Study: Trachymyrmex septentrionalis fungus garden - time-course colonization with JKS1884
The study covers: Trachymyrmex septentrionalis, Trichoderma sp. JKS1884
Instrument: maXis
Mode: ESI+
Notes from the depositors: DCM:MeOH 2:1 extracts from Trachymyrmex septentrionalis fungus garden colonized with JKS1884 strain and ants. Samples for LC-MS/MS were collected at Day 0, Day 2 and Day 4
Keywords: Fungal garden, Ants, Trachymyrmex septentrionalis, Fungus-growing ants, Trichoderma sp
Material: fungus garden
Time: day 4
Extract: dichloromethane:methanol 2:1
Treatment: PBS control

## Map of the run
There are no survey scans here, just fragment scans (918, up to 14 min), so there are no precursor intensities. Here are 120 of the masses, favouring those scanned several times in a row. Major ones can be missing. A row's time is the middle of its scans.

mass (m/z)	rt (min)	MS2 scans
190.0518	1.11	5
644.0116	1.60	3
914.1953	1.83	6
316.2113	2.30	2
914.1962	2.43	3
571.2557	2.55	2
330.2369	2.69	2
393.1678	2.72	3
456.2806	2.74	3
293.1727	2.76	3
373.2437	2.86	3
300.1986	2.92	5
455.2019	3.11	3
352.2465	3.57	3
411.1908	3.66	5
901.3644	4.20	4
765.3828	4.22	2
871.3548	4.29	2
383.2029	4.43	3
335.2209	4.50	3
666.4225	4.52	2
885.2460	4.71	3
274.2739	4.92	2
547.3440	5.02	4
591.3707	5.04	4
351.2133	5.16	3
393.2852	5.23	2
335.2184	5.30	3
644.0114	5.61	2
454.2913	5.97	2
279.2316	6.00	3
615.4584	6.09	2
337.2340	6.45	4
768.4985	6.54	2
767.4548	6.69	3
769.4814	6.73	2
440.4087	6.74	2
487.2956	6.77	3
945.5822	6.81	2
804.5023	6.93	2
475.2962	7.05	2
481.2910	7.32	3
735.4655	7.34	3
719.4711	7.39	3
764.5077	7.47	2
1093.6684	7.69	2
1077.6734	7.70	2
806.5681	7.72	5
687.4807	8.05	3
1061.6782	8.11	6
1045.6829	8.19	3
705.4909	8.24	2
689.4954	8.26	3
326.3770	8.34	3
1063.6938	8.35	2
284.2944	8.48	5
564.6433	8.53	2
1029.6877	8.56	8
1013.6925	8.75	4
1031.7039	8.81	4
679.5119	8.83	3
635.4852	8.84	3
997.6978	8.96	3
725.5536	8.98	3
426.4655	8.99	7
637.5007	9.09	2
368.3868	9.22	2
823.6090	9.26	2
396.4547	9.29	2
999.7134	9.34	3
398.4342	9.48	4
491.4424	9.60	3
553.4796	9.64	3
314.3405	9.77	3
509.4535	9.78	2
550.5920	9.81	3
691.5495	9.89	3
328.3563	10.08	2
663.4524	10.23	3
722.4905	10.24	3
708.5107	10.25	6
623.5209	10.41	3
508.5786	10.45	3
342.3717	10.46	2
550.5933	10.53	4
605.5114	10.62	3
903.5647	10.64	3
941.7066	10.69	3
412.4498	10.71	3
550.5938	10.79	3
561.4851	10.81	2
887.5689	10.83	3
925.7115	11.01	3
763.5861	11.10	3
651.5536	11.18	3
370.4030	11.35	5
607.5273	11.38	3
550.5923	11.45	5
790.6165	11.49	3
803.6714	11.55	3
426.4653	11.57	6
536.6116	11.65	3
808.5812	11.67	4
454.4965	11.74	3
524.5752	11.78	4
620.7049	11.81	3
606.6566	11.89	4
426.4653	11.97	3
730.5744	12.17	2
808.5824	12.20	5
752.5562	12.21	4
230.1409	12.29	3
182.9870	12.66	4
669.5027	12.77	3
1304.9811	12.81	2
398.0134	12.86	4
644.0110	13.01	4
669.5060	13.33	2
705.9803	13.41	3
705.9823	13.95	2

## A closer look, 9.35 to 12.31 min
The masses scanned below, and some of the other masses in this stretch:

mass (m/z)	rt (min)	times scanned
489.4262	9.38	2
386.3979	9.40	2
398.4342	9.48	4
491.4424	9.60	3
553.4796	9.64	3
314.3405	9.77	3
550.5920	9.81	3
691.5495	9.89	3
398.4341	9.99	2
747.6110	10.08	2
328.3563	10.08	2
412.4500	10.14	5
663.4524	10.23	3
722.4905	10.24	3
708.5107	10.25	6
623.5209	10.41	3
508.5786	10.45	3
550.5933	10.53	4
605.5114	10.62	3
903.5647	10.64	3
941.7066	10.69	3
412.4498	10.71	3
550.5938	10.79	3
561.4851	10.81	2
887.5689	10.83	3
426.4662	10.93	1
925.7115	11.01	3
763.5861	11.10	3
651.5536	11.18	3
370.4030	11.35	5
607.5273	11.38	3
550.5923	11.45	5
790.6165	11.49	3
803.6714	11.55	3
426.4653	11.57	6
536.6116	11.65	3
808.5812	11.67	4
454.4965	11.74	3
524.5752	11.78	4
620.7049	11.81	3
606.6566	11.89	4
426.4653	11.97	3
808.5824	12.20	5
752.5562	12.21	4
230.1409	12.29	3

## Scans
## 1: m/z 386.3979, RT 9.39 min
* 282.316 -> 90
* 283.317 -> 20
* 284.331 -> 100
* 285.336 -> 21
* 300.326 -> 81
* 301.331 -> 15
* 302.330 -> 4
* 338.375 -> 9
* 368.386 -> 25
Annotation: Tentative composition C24H52NO2+. This ion alone may not settle the call.

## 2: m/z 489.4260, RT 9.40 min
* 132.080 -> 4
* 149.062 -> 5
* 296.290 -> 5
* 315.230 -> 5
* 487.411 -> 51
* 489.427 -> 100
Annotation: Tentative composition C30H58NaO3+. This ion alone may not settle the call.

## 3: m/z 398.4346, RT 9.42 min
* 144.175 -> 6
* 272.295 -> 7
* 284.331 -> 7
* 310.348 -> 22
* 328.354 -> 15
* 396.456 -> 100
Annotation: Tentative composition C26H56NO+. Much of the strong signal is not assigned to this ion.

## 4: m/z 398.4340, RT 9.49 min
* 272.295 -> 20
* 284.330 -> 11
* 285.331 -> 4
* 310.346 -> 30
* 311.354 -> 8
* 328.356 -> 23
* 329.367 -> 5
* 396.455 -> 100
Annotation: Tentative composition C26H56NO+. This scan alone may not settle the call.

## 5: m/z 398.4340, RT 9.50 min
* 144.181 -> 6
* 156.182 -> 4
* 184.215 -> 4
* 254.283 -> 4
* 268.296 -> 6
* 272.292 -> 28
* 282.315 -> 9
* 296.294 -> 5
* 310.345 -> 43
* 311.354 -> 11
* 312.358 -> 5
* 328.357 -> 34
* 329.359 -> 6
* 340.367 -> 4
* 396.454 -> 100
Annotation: Tentative composition C26H56NO+. This scan alone may not settle the call.

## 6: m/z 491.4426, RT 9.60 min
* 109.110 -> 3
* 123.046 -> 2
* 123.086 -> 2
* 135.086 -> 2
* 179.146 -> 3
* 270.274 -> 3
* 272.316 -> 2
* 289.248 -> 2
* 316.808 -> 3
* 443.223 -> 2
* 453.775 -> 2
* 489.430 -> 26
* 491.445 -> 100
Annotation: Tentative composition C30H60NaO3+. This scan alone may not settle the call.

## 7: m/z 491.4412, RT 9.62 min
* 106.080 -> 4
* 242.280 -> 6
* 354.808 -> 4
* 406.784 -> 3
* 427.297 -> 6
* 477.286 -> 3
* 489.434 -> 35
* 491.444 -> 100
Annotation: Tentative composition C30H60NaO3+. This scan alone may not settle the call.

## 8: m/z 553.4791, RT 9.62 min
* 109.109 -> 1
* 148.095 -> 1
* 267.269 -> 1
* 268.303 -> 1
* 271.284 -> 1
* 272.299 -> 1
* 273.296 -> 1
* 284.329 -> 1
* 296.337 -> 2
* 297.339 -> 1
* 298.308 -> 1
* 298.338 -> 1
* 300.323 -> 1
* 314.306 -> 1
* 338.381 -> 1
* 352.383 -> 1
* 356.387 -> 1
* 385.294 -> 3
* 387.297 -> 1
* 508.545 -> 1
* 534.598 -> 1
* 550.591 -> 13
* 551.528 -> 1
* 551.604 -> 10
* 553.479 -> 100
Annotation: Tentative composition C32H66NaO5+. This ion alone may not settle the call.

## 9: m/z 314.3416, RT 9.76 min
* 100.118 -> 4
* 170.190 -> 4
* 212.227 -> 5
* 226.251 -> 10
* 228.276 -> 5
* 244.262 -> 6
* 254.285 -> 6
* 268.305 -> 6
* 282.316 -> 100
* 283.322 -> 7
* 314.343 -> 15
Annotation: Tentative composition C20H44NO+. This scan alone may not settle the call. Confidence 0.77.
Peak formulas, by exact mass:
- m/z 314.343 precursor
- m/z 282.316 C19H40N+
- m/z 254.285 C17H36N+

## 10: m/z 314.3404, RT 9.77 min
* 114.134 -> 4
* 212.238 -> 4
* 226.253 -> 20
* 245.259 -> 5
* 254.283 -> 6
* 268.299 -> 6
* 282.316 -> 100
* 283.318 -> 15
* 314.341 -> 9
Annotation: Tentative composition C20H44NO+. This scan alone may not settle the call. Confidence 0.77.
Peak formulas, by exact mass:
- m/z 314.341 precursor
- m/z 282.316 C19H40N+
- m/z 226.253 C15H32N+
- m/z 212.238 C14H30N+

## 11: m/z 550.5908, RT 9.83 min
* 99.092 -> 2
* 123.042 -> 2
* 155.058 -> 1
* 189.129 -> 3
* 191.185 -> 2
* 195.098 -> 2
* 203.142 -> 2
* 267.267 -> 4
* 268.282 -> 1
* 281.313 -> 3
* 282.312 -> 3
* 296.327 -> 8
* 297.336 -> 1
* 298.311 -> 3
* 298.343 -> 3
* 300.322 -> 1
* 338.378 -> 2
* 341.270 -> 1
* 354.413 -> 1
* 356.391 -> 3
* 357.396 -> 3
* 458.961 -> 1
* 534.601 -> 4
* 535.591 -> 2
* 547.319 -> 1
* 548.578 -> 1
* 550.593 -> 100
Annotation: Tentative composition C37H76NO+.

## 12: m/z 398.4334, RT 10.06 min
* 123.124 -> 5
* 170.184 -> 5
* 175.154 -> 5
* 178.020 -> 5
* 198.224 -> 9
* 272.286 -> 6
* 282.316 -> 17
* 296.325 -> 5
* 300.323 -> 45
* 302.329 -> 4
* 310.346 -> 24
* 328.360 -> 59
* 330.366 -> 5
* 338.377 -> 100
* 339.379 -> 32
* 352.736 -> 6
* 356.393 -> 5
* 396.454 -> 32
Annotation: Tentative composition C26H56NO+. This scan alone may not settle the call.

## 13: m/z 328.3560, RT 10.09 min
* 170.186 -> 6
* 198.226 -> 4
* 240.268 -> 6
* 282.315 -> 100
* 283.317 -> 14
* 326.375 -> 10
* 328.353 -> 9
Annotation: Ion C21H46NO+, likely [M+H]+ of C21H45NO; structure open. This scan alone may not settle the call. Confidence 0.84.
Peak formulas, by exact mass:
- m/z 282.315 C19H40N+
- m/z 240.268 C16H34N+

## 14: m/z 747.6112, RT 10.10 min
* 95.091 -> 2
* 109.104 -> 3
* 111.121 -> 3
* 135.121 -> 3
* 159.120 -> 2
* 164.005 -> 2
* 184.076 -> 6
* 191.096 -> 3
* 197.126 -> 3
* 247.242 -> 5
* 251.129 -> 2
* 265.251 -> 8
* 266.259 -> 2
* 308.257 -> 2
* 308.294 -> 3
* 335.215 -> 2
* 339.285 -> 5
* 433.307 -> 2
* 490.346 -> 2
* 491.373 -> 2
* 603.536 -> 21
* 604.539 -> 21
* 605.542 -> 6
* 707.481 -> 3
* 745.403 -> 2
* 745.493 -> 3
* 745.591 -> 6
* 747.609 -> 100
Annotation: Tentative composition C44H84NaO7+. This ion alone may not settle the call. Confidence 0.80.
Peak formulas, by exact mass:
- m/z 747.609 precursor
- m/z 491.373 C28H52NaO5+
- m/z 265.251 C16H34NaO+
- m/z 251.129 C14H19O4+

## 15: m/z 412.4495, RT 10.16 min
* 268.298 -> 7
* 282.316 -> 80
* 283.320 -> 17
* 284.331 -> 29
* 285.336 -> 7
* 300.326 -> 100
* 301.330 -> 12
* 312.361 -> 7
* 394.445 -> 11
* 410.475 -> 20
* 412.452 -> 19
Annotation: Tentative composition C27H58NO+. Confidence 0.74.
Peak formulas, by exact mass:
- m/z 412.452 precursor
- m/z 394.445 C27H56N+
- m/z 300.326 C19H42NO+
- m/z 284.331 C19H42N+
- m/z 282.316 C19H40N+

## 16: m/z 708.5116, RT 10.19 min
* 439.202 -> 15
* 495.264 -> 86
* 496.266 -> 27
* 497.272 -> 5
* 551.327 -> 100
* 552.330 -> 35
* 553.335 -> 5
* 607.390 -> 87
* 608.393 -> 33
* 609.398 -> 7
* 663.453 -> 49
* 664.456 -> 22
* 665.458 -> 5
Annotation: Tentative formulas, best first: C37H75NO9P+ 0.10.

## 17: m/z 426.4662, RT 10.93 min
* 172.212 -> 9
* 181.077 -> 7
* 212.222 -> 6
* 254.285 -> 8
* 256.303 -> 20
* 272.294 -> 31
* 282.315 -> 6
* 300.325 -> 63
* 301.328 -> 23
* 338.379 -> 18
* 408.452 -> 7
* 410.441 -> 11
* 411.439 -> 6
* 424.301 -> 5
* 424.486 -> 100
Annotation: Tentative composition C28H60NO+. This scan alone may not settle the call.

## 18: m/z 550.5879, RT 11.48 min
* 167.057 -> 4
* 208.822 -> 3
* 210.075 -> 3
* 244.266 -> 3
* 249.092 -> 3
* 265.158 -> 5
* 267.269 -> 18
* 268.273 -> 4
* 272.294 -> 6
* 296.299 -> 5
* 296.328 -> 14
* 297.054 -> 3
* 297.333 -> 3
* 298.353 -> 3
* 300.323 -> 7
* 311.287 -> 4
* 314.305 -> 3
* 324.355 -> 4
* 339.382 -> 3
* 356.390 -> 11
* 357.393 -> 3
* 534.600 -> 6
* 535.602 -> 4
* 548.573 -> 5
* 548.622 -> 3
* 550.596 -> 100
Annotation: Tentative composition C37H76NO+. This scan alone may not settle the call.

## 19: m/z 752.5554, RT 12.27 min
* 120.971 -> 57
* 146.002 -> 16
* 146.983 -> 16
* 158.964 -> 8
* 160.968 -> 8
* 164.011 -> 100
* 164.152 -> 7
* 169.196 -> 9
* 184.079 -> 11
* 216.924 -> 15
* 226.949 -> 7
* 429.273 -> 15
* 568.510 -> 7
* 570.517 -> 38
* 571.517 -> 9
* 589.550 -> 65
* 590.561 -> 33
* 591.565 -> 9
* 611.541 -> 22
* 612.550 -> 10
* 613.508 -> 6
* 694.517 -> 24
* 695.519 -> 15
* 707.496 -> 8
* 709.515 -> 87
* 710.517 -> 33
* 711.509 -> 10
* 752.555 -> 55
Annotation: Composition C41H80NNaO7P+; not identified further. Confidence 0.95. Likely class: Glycerophospholipids.
Peak formulas, by exact mass:
- m/z 752.555 precursor
- m/z 709.515 C39H75NaO7P+
- m/z 611.541 C39H72NaO3+
- m/z 169.196 C12H25+
- m/z 146.983 C2H5NaO4P+
- m/z 146.002 C4H5NO3P+

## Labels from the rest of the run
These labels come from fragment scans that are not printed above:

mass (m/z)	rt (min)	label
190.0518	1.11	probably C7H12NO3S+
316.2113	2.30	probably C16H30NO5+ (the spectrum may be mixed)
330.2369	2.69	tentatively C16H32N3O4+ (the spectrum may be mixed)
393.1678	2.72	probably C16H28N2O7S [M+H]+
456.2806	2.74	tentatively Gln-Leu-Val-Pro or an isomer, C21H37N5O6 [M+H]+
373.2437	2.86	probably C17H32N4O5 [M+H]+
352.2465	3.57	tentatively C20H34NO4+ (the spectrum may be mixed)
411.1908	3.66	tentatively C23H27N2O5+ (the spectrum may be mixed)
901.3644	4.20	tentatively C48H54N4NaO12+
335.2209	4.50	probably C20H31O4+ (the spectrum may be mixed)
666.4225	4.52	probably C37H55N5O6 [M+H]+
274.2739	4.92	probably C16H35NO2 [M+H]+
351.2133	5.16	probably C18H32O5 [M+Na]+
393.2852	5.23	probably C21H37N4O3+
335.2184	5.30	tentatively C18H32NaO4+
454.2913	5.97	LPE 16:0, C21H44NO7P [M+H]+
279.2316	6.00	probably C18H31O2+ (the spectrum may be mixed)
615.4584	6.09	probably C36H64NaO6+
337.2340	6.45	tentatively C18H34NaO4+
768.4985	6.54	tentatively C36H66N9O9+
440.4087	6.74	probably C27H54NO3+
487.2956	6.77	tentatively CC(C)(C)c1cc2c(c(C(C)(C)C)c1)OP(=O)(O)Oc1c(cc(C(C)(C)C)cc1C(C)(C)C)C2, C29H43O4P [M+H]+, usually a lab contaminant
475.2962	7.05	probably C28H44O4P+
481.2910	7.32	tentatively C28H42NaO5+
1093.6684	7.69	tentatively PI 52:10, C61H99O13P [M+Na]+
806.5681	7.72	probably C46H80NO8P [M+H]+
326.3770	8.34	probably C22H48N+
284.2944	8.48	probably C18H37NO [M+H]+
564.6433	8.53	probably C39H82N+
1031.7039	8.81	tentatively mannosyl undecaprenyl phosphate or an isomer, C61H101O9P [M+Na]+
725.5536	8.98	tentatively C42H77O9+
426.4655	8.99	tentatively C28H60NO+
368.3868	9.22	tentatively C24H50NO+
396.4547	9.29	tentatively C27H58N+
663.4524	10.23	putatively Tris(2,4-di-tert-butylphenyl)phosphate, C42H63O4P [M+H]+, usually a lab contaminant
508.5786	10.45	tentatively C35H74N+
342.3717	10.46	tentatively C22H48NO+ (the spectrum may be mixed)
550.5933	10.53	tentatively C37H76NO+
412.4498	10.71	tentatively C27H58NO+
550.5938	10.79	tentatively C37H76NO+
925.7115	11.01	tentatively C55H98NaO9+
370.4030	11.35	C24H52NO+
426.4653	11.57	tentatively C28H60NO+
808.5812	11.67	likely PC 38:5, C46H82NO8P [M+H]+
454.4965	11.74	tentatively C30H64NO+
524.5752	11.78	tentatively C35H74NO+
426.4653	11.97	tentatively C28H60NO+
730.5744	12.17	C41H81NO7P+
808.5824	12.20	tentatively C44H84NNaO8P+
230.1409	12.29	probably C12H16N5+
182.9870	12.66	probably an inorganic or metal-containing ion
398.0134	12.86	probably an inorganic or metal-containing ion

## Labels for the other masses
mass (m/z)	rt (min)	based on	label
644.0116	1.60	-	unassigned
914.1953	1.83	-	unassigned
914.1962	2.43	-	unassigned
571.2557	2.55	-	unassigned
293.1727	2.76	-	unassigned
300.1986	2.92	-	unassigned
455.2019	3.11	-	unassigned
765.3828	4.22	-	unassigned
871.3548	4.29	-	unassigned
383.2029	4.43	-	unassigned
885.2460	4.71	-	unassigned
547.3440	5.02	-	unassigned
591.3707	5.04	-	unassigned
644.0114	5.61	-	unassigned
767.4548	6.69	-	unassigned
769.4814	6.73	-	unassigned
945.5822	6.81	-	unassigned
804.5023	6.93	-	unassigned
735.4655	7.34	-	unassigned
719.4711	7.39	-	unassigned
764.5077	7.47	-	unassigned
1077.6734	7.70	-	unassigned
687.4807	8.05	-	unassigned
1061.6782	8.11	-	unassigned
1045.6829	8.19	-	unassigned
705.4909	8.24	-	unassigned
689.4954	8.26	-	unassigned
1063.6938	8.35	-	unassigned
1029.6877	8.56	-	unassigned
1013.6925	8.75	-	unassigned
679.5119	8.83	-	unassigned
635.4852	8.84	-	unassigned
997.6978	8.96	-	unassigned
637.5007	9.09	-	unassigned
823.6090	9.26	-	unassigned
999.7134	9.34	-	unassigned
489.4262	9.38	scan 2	tentatively C30H58NaO3+
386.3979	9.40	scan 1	tentatively C24H52NO2+
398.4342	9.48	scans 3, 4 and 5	tentatively C26H56NO+ (the spectrum may be mixed)
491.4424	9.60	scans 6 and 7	tentatively C30H60NaO3+
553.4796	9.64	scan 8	tentatively C32H66NaO5+
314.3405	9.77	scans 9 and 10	tentatively C20H44NO+
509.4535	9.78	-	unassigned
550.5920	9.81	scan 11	tentatively C37H76NO+
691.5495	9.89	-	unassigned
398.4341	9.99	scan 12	tentatively C26H56NO+
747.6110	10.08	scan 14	tentatively C44H84NaO7+
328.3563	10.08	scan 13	probably C21H45NO [M+H]+
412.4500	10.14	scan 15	tentatively C27H58NO+
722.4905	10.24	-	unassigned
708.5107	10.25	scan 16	unassigned
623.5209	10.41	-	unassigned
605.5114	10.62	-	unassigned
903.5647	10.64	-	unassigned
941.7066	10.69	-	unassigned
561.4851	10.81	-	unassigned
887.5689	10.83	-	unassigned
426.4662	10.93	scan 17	tentatively C28H60NO+
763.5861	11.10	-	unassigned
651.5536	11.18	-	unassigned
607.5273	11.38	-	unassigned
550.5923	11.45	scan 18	tentatively C37H76NO+
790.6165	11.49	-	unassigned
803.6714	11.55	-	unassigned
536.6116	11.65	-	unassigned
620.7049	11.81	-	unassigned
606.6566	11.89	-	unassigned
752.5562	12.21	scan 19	C41H80NNaO7P+
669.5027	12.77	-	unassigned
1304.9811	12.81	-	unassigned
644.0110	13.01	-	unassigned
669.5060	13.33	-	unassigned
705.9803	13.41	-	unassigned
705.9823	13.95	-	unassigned